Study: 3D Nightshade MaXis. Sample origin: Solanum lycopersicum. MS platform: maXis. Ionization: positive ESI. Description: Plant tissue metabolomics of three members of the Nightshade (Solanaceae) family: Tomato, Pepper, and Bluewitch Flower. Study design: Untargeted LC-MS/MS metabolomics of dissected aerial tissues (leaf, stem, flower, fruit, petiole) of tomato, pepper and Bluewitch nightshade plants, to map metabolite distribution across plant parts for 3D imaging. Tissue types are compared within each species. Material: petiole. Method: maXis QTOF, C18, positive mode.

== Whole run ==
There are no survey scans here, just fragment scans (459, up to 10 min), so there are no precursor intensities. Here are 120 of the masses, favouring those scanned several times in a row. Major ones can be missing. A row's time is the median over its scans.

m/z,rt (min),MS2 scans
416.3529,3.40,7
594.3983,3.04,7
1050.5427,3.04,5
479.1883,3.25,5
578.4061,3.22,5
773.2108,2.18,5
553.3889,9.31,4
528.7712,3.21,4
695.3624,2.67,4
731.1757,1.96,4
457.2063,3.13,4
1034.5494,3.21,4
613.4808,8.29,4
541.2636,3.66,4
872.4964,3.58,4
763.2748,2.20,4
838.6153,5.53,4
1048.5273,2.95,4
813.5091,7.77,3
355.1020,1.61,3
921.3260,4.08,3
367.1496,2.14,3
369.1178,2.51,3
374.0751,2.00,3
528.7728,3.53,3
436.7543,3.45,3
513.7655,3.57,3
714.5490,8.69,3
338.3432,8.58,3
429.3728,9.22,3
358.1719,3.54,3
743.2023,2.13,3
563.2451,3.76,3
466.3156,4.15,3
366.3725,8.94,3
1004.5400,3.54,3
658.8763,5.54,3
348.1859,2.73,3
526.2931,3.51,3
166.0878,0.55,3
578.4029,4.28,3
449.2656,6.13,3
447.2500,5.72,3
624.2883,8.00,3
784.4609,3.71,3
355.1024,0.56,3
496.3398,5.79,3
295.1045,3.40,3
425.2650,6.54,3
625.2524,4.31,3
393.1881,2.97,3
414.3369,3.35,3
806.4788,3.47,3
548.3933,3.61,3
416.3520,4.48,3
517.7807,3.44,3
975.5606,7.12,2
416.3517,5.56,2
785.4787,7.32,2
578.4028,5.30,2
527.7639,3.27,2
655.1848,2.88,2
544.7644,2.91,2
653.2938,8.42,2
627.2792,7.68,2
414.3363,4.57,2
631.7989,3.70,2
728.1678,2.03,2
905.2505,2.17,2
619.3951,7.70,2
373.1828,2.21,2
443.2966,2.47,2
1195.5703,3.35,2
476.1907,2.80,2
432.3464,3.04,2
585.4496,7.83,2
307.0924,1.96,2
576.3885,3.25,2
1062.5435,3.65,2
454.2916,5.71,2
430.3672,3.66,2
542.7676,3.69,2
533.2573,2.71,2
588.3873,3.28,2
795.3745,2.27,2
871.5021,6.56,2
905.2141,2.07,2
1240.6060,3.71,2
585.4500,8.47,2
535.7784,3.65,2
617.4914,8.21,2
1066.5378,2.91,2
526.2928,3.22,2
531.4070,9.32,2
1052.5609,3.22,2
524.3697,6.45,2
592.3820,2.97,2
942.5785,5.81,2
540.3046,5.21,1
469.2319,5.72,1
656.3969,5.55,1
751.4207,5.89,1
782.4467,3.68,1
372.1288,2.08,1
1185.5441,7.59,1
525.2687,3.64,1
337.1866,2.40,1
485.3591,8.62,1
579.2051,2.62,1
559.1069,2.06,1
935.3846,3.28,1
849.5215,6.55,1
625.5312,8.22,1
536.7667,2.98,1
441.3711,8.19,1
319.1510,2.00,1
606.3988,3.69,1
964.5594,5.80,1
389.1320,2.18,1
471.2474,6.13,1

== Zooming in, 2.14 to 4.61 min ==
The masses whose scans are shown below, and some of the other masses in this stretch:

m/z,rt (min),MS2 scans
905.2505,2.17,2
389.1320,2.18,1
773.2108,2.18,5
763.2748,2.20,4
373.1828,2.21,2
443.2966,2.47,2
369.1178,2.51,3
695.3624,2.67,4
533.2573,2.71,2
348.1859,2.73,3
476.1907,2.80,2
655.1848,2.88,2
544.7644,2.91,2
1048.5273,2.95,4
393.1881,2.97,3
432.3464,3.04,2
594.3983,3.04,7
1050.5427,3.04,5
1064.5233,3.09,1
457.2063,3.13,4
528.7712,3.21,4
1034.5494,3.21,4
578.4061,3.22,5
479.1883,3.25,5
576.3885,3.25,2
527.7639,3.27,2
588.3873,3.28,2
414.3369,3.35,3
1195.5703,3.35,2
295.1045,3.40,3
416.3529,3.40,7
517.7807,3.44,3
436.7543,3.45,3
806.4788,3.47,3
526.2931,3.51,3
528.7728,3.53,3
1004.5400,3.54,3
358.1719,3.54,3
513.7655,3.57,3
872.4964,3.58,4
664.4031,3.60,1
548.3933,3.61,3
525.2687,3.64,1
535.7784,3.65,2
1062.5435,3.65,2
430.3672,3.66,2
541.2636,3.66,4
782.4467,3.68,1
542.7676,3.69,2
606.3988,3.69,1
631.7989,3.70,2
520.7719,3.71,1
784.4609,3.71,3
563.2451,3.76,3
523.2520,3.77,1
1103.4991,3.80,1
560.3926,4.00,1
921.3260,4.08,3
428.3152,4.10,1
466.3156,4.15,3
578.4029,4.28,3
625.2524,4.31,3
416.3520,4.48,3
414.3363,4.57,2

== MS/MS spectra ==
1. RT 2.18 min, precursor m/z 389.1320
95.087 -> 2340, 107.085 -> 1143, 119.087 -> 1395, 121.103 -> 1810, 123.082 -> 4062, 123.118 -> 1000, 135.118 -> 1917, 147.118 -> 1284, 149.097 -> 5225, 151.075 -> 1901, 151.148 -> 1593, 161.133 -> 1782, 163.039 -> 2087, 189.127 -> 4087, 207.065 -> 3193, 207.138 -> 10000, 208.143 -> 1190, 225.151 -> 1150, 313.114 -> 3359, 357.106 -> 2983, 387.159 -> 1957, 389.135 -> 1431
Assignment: C17H22N2NaO7+; most likely C17H22N2O7 as [M+Na]+. No structure assigned. Another ion of the same compound would help confirm this.
Peaks: 389.135 C17H22N2NaO7+ (precursor) | 357.106 C16H18N2NaO6+ loss of CH4O | 225.151 C13H21O3+ loss of C4HN2NaO4 | 189.127 C11H18NaO+ | 163.039 C7H8NaO3+ | 161.133 C12H17+ | 151.148 C11H19+ | 149.097 C10H13O+ | 147.118 C11H15+ | 135.118 C10H15+ | 123.118 C9H15+ | 123.082 C8H11O+ | 121.103 C9H13+ | 119.087 C9H11+ | 107.085 C8H11+ | 95.087 C7H11+

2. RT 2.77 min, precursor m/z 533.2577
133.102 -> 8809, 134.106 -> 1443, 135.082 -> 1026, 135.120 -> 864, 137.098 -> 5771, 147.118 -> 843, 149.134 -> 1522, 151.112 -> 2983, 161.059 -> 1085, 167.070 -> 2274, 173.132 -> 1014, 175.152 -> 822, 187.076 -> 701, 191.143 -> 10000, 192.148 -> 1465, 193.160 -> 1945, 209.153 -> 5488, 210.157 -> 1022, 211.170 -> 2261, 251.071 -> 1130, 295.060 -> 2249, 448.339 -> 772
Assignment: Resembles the [M+H]+ spectrum of a known compound (CC1=C(C=CC(C)OC2OC(CO)C(O)C(O)C2OC2OCC(O)(CO)C2O)C(C)(C)CC(=O)C1, m/z 503.2487); the precursor differs by +CH2O. So [M+H]+ of C25H40O12. The formula is firmer than the structure.
Peaks: 209.153 C13H21O2+ | 193.160 C13H21O+ | 191.143 C13H19O+ | 151.112 C10H15O+ | 149.134 C11H17+ | 137.098 C9H13O+ | 135.082 C9H11O+ | 133.102 C10H13+

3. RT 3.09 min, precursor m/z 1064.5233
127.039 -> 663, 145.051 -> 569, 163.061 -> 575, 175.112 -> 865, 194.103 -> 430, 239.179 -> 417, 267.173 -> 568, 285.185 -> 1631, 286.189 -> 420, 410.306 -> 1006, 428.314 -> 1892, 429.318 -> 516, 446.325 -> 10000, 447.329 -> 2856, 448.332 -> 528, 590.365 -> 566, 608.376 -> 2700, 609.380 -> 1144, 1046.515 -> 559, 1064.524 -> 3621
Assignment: Composition C50H82NO23+; not identified further. Class: Steroids and steroid derivatives.
Peaks: 1064.524 C50H82NO23+ (precursor) | 285.185 C19H25O2+ | 194.103 C7H16NO5+ | 175.112 C12H15O+ | 163.061 C6H11O5+ | 145.051 C6H9O4+ | 127.039 C6H7O3+

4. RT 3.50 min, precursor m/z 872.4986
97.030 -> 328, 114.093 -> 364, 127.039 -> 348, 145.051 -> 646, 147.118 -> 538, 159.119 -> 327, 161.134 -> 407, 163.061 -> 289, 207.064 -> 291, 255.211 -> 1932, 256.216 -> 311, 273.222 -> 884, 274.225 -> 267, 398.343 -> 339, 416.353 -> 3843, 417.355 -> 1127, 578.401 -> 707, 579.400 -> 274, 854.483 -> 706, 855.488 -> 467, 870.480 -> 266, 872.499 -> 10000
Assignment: Composition C44H74NO16+; not identified further. Class: Steroids and steroid derivatives.
Peaks: 872.499 C44H74NO16+ (precursor) | 398.343 C27H44NO+ | 273.222 C19H29O+ | 255.211 C19H27+ | 163.061 C6H11O5+ | 161.134 C12H17+ | 159.119 C12H15+ | 147.118 C11H15+ | 145.051 C6H9O4+ | 127.039 C6H7O3+ | 114.093 C6H12NO+ | 97.030 C5H5O2+

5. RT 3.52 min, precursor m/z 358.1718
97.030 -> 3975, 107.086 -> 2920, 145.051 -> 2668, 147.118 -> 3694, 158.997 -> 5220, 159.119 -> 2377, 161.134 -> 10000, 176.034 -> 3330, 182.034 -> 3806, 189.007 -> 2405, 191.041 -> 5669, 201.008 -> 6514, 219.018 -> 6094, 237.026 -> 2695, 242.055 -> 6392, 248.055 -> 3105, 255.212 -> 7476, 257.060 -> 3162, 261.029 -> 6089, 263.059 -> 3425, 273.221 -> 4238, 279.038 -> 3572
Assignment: Fragments with one fitting formula: 161.134 C12H17+, 159.119 C12H15+, 147.118 C11H15+, 107.086 C8H11+, 97.030 C5H5O2+. No confident formula. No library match.

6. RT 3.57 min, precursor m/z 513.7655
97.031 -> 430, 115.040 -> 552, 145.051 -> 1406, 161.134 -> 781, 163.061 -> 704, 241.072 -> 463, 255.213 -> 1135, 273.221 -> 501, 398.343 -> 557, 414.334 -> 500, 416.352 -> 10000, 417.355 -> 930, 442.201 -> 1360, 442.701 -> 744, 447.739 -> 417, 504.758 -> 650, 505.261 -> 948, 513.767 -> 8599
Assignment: Fragments with one fitting formula: 161.134 C12H17+, 115.040 C5H7O3+. No confident formula. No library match.

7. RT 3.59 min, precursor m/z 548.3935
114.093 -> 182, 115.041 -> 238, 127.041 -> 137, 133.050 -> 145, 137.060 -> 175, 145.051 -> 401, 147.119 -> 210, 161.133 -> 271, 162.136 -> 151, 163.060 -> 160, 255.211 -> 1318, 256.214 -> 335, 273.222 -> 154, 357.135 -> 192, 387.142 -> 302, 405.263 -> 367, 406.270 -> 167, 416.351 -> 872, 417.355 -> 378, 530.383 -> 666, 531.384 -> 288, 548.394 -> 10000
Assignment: C32H54NO6+; most likely C32H53NO6 as [M+H]+. No structure assigned. Class: Steroids and steroid derivatives.
Chance of each structure for C32H53NO6 [M+H]+: CC1CCC2(NC1)OC1CC3C4CCC5CC(OC6OCC(O)C(O)C6O)CCC5(C)C4CCC3(C)C1C2C (in silico): 0.17 | something else: 0.83
Peaks: 548.394 C32H54NO6+ (precursor) | 530.383 C32H52NO5+ loss of H2O | 405.263 C24H37O5+ loss of C8H17NO | 273.222 C19H29O+ | 255.211 C19H27+ | 163.060 C6H11O5+ | 161.133 C12H17+ | 147.119 C11H15+ | 145.051 C6H9O4+ | 137.060 C8H9O2+ | 133.050 C5H9O4+ | 127.041 C6H7O3+ | 115.041 C5H7O3+ | 114.093 C6H12NO+

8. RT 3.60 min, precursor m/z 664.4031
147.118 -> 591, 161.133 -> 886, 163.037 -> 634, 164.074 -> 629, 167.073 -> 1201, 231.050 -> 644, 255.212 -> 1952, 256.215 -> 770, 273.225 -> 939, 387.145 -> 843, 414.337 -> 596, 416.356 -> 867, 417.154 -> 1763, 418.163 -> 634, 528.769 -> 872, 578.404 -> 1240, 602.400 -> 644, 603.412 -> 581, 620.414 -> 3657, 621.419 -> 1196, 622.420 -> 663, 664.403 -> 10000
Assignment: Precursor loses CO2 to 620.414, C3H2O3 to 578.404. Fragments with one fitting formula: 147.118 C11H15+. No confident formula. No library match.

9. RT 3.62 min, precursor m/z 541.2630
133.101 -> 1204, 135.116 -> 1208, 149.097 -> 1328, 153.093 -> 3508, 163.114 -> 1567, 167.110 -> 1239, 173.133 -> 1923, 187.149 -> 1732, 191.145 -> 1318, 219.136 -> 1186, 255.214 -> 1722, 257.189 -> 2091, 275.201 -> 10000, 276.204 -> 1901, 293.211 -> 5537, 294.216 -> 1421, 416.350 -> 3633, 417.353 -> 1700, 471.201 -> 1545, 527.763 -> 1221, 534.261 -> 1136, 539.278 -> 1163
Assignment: C27H41O11+; most likely C27H40O11 as [M+H]+. No structure assigned.
Peaks: 471.201 C26H31O8+ | 293.211 C18H29O3+ | 275.201 C18H27O2+ | 255.214 C19H27+ | 191.145 C13H19O+ | 187.149 C14H19+ | 173.133 C13H17+ | 163.114 C11H15O+ | 153.093 C9H13O2+ | 149.097 C10H13O+ | 133.101 C10H13+

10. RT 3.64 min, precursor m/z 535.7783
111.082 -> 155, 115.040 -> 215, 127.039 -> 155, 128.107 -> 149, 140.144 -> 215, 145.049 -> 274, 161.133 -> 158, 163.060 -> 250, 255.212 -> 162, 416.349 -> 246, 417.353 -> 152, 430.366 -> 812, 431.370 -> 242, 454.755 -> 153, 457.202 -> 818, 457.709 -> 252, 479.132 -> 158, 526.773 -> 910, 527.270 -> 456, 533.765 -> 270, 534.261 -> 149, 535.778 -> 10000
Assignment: Fragments with one fitting formula: 140.144 C9H18N+. No confident formula. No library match.

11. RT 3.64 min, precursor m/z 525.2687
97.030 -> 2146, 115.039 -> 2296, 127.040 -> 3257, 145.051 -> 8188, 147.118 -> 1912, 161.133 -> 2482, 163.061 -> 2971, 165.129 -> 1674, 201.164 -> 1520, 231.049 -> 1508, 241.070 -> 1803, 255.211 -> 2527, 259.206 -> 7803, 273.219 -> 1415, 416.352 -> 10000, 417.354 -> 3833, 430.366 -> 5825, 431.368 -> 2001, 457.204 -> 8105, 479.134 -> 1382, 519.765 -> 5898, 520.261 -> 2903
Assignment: Precursor loses C12H20O10 to 201.164. Fragments with one fitting formula: 147.118 C11H15+, 97.030 C5H5O2+. No confident formula. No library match.

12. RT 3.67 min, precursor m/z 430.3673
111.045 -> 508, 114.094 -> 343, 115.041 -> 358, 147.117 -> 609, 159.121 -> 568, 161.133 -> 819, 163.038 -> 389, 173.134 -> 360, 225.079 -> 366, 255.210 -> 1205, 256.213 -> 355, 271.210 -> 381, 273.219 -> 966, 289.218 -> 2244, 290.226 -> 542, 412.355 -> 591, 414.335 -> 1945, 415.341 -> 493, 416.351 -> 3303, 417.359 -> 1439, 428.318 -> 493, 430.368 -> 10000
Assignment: Tentative composition C28H48NO2+.

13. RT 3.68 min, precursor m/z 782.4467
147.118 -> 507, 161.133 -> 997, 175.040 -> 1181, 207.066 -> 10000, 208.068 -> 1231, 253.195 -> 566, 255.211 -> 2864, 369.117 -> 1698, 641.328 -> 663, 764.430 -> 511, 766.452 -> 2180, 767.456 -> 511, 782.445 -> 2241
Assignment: Tentative composition C44H64NO11+.
Peaks: 782.445 C44H64NO11+ (precursor) | 369.117 C24H17O4+ | 255.211 C19H27+ | 253.195 C19H25+ | 207.066 C11H11O4+ | 175.040 C10H7O3+ | 161.133 C12H17+ | 147.118 C11H15+

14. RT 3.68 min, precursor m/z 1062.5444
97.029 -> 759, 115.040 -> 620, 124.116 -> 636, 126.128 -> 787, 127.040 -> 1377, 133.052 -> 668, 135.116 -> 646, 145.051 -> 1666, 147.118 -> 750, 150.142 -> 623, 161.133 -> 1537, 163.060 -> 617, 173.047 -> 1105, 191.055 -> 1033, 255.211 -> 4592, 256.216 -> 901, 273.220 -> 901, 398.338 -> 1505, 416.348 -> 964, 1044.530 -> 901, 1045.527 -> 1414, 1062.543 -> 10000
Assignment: Precursor loses NH3 to 1045.527. Fragments with one fitting formula: 147.118 C11H15+, 126.128 C8H16N+. No confident formula. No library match.

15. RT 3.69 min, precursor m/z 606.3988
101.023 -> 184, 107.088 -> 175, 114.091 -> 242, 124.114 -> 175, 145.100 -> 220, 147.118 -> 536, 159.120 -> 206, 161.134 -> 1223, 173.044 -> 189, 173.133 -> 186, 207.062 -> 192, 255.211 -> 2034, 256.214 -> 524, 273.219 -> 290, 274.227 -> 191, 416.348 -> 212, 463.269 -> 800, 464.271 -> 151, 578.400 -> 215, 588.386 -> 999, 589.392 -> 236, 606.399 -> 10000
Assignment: C34H56NO8+; most likely C34H55NO8 as [M+H]+. No structure assigned.
Chance of each structure for C34H55NO8 [M+H]+: COC(=O)C1OC(OC2CCC3(C)C(CCC4C3CCC3(C)C4CC4OC5(CCC(C)CN5)C(C)C43)C2)C(O)C(O)C1O (in silico): 0.13 | something else: 0.87
Peaks: 606.399 C34H56NO8+ (precursor) | 463.269 C26H39O7+ loss of C8H17NO | 255.211 C19H27+ | 173.133 C13H17+ | 173.044 C7H9O5+ | 161.134 C12H17+ | 147.118 C11H15+ | 124.114 C8H14N+ | 114.091 C6H12NO+ | 101.023 C4H5O3+

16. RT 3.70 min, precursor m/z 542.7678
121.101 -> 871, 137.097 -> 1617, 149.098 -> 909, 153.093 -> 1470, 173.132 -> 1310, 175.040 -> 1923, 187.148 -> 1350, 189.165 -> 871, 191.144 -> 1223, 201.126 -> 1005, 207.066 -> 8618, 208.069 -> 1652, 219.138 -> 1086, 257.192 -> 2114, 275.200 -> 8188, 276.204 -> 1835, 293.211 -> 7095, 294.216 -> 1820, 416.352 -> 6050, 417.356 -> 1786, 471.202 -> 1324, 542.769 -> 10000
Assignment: No confident formula. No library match.

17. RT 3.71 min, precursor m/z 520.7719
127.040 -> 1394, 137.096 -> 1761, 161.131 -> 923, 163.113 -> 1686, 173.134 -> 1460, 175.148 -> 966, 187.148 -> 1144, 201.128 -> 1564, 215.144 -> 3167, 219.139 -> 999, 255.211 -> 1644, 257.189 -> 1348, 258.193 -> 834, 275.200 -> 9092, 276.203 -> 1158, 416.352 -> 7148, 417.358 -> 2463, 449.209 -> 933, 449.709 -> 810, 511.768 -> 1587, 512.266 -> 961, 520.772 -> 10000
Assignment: Fragments with one fitting formula: 173.134 C13H17+. No confident formula. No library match.

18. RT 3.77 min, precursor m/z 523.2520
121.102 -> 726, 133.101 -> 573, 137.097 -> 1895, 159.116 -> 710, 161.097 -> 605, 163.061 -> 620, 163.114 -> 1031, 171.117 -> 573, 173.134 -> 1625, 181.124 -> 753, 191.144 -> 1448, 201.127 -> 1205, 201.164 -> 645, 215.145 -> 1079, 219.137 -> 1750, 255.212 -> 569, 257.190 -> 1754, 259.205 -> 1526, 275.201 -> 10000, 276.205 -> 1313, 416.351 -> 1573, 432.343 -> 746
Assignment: Tentative composition C27H39O10+.
Chance of each structure for C27H38O10 [M+H]+: CC(C=CC1=C(C)C(=O)CCC1(C)C)=CC=CC(C)OC1OC(COC(=O)CC(=O)O)C(O)C(O)C1O (in silico): 0.12 | something else: 0.88
Peaks: 275.201 C18H27O2+ | 259.205 C18H27O+ | 257.190 C18H25O+ | 255.212 C19H27+ | 215.145 C15H19O+ | 201.164 C15H21+ | 191.144 C13H19O+ | 181.124 C11H17O2+ | 173.134 C13H17+ | 171.117 C13H15+ | 163.114 C11H15O+ | 163.061 C6H11O5+ | 161.097 C11H13O+ | 137.097 C9H13O+ | 133.101 C10H13+ | 121.102 C9H13+

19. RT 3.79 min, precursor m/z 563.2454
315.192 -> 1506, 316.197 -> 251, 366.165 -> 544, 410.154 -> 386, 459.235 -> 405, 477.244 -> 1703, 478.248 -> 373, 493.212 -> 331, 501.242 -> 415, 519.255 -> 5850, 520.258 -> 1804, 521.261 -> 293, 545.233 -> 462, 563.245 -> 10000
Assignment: Tentative composition C27H40NaO11+. A better scan would help confirm this.

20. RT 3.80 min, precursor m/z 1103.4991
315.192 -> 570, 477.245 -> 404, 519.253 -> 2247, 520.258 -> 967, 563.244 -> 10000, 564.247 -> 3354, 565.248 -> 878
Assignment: Tentative composition C54H80NaO22+. Some main peaks are unassigned, so the spectrum may be mixed.

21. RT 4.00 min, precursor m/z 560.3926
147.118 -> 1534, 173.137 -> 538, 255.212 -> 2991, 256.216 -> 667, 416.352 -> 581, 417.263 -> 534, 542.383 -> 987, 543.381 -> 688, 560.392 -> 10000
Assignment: Tentative formulas, best first: C28H54N3O8+, score 0.13. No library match.

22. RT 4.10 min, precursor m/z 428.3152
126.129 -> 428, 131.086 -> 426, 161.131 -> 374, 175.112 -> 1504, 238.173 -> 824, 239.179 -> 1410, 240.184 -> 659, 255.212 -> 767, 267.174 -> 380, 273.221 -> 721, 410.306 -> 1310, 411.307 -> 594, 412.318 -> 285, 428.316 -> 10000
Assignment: C27H42NO3+; most likely C27H41NO3 as [M+H]+. No structure assigned. Class: Steroids and steroid derivatives.
Peaks: 428.316 C27H42NO3+ (precursor) | 410.306 C27H40NO2+ loss of H2O | 273.221 C19H29O+ loss of C8H13NO2 | 255.212 C19H27+ loss of C8H15NO3 | 175.112 C12H15O+ | 131.086 C10H11+ | 126.129 C8H16N+

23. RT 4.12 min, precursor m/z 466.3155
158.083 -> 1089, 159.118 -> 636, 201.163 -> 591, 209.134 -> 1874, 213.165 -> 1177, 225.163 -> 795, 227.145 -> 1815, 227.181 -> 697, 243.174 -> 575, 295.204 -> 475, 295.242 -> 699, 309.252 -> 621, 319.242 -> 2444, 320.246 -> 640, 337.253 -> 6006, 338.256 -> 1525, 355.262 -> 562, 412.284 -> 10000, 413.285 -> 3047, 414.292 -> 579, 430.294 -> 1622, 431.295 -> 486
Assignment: [M+H]+ of C26H43NO6; best candidate, uncertain: glycocholic acid, CC(CCC(=O)NCC(=O)O)C1CCC2C3C(O)CC4CC(O)CCC4(C)C3CC(O)C12C. Class: Steroids and steroid derivatives.
Chance of each structure for C26H43NO6 [M+H]+: glycocholic acid, CC(CCC(=O)NCC(=O)O)C1CCC2C3C(O)CC4CC(O)CCC4(C)C3CC(O)C12C: 0.69 | CC(CCC(=O)NCC(=O)O)C1CCC2C3(O)CCC4CC(O)CCC4(C)C3CC(O)C12C: 0.06 | something else: 0.25
Peaks: 337.253 C24H33O+ | 319.242 C24H31+ | 227.181 C17H23+ | 227.145 C16H19O+ | 213.165 C16H21+ | 209.134 C16H17+ | 159.118 C12H15+ | 158.083 C7H12NO3+

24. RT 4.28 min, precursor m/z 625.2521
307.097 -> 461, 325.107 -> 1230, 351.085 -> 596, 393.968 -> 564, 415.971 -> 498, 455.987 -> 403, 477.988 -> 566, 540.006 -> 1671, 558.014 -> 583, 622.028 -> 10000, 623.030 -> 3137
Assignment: Composition C36H37N2O8+; not identified further. Some main peaks are unassigned, so the spectrum may be mixed.

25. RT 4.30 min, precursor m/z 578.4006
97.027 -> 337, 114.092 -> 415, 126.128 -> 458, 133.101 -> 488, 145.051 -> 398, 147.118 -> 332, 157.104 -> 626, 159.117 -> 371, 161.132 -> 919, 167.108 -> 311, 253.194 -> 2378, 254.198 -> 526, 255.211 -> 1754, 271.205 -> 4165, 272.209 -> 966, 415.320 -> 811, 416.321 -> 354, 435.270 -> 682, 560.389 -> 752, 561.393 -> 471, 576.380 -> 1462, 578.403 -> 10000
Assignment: Fragments with one fitting formula: 147.118 C11H15+, 126.128 C8H16N+. No confident formula. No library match.

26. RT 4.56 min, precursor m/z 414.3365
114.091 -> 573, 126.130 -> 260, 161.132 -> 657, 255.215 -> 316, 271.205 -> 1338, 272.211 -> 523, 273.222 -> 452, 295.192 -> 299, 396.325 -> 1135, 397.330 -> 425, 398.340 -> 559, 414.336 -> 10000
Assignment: [M+H]+ of C27H43NO2; best candidate, uncertain: Solasodine, CC1CCC2(NC1)OC1CC3C4CC=C5CC(O)CCC5(C)C4CCC3(C)C1C2C. Class: Steroids and steroid derivatives.
Chance of each structure for C27H43NO2 [M+H]+: Solasodine, CC1CCC2(NC1)OC1CC3C4CC=C5CC(O)CCC5(C)C4CCC3(C)C1C2C: 0.58 | CC1CCC2(NC1)OC1CC3C4CCC5CCC=C(O)C5(C)C4CCC3(C)C1C2C: 0.06 | something else: 0.36
Peaks: 414.336 C27H44NO2+ (precursor) | 273.222 C19H29O+ loss of C8H15NO | 271.205 C19H27O+ loss of C8H17NO | 255.215 C19H27+ loss of C8H17NO2 | 161.132 C12H17+ | 126.130 C8H16N+ | 114.091 C6H12NO+

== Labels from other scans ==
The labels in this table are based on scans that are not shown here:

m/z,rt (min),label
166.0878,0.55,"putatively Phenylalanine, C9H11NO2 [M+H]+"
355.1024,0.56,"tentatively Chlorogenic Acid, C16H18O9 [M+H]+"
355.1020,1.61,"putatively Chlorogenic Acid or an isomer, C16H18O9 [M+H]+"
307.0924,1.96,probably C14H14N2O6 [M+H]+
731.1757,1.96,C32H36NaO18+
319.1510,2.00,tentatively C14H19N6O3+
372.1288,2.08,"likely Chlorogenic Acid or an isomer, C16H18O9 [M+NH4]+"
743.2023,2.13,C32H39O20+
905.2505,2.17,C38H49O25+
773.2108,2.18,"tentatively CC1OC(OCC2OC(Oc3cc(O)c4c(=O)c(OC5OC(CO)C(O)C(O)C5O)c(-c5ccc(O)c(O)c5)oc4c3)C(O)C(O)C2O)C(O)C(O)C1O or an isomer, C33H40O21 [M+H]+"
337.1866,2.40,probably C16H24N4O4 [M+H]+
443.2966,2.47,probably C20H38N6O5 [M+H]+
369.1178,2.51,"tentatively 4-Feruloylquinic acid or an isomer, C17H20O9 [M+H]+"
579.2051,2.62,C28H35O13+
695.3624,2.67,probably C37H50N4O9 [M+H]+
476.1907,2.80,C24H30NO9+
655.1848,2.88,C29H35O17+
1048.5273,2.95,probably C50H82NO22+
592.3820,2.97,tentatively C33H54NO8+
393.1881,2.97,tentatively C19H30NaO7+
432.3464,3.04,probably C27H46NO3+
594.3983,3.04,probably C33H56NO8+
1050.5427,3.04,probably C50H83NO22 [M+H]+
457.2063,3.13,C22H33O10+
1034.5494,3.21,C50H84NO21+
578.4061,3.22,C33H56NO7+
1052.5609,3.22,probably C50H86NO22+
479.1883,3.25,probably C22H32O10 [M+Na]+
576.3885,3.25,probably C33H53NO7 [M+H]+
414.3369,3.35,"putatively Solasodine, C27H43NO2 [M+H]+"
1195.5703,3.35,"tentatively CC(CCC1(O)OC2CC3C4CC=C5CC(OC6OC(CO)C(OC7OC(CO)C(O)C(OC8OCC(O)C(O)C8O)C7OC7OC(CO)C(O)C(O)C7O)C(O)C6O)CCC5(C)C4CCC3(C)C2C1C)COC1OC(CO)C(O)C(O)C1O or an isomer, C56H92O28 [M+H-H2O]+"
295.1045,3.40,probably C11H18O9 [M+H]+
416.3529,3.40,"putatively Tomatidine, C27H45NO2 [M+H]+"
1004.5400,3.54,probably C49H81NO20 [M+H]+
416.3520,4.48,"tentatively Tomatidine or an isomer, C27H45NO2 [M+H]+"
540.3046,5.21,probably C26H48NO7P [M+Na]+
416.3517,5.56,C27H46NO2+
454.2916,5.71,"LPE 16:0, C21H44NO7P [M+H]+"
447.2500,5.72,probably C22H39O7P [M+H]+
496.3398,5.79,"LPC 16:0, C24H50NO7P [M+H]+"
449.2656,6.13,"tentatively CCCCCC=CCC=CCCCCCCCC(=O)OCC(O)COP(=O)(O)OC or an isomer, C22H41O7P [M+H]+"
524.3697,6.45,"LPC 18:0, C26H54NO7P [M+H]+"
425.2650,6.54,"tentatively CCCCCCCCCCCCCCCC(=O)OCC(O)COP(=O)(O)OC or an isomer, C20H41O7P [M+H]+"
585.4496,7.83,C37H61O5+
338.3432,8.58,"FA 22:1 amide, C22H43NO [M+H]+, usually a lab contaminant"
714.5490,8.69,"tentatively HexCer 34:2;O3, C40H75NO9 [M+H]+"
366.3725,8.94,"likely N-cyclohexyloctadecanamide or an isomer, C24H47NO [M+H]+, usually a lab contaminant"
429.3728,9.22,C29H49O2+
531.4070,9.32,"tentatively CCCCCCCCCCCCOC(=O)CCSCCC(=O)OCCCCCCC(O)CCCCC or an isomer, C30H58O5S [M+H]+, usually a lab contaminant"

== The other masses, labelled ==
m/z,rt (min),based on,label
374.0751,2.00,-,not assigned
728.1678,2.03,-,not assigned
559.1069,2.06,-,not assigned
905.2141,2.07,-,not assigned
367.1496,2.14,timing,probably [M+H]+ of the molecule that gives 389.1320 (C17H22N2O7)
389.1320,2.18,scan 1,probably C17H22N2O7 [M+Na]+
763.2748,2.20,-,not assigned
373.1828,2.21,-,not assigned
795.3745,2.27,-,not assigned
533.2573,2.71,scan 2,probably C25H40O12 [M+H]+
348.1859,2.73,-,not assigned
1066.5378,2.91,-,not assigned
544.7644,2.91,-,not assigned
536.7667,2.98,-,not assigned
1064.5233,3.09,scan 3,C50H82NO23+
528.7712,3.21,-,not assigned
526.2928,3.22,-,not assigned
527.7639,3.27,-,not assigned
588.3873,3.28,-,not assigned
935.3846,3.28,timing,probably [2M+Na]+ of the molecule that gives 479.1883 (C22H32O10)
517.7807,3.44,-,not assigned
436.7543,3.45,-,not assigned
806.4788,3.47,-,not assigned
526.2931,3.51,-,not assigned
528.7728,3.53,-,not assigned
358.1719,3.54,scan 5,not assigned
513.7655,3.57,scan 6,not assigned
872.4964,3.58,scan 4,C44H74NO16+
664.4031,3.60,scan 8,not assigned
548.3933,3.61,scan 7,probably C32H53NO6 [M+H]+
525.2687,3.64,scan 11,not assigned
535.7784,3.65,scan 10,not assigned
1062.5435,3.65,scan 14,not assigned
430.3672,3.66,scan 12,tentatively C28H48NO2+
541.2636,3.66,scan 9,probably C27H40O11 [M+H]+
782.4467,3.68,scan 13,tentatively C44H64NO11+
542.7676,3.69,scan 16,not assigned
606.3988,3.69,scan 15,probably C34H55NO8 [M+H]+
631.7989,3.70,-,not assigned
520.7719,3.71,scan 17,not assigned
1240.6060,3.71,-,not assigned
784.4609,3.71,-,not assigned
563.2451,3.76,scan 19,tentatively C27H40NaO11+
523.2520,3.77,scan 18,tentatively C27H39O10+
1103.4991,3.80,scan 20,tentatively C54H80NaO22+ (the spectrum may be mixed)
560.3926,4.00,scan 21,not assigned
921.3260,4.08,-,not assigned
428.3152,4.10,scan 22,probably C27H41NO3 [M+H]+
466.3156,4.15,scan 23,"tentatively glycocholic acid, C26H43NO6 [M+H]+"
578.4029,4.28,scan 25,not assigned
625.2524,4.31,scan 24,probably C36H37N2O8+ (the spectrum may be mixed)
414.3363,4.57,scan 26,"tentatively Solasodine, C27H43NO2 [M+H]+"
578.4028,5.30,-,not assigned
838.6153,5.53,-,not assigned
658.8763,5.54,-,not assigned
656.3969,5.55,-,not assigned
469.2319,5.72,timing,probably [M+Na]+ of the molecule that gives 447.2500 (C22H39O7P)
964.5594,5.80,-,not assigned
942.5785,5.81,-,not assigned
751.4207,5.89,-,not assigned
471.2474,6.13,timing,probably [M+Na]+ of the molecule that gives 449.2656 (tentatively CCCCCC=CCC=CCCCCCCCC(=O)OCC(O)COP(=O)(O)OC or an isomer)
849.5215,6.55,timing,probably [2M+H]+ of the molecule that gives 425.2650 (tentatively CCCCCCCCCCCCCCCC(=O)OCC(O)COP(=O)(O)OC or an isomer)
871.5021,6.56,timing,probably [2M+Na]+ of the molecule that gives 425.2650 (tentatively CCCCCCCCCCCCCCCC(=O)OCC(O)COP(=O)(O)OC or an isomer)
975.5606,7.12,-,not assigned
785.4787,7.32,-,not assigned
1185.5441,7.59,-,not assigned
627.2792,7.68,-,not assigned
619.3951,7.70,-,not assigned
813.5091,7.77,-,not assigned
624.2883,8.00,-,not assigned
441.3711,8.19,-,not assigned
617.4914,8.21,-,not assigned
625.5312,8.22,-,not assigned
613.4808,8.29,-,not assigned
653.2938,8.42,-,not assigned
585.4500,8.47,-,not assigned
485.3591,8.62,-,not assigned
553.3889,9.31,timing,"probably [M+Na]+ of the molecule that gives 531.4070 (tentatively CCCCCCCCCCCCOC(=O)CCSCCC(=O)OCCCCCCC(O)CCCCC or an isomer), usually a lab contaminant"

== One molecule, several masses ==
- At 2.18 min, 2 masses probably come from one molecule, C17H22N2O7: 389.1320 [M+Na]+ and 367.1496 [M+H]+.
- At 3.25 min, 2 masses probably come from one molecule, C22H32O10: 479.1883 [M+Na]+ and 935.3846 [2M+Na]+.
- At 5.72 min, 2 masses probably come from one molecule, C22H39O7P: 447.2500 [M+H]+ and 469.2319 [M+Na]+.
- At 6.13 min, 2 masses probably come from one molecule, tentatively CCCCCC=CCC=CCCCCCCCC(=O)OCC(O)COP(=O)(O)OC or an isomer (C22H41O7P): 449.2656 [M+H]+ and 471.2474 [M+Na]+.
- At 6.54 min, 3 masses probably come from one molecule, tentatively CCCCCCCCCCCCCCCC(=O)OCC(O)COP(=O)(O)OC or an isomer (C20H41O7P): 425.2650 [M+H]+, 849.5215 [2M+H]+ and 871.5021 [2M+Na]+.
- At 9.32 min, 2 masses probably come from one molecule, tentatively CCCCCCCCCCCCOC(=O)CCSCCC(=O)OCCCCCCC(O)CCCCC or an isomer (C30H58O5S), usually a lab contaminant: 531.4070 [M+H]+ and 553.3889 [M+Na]+.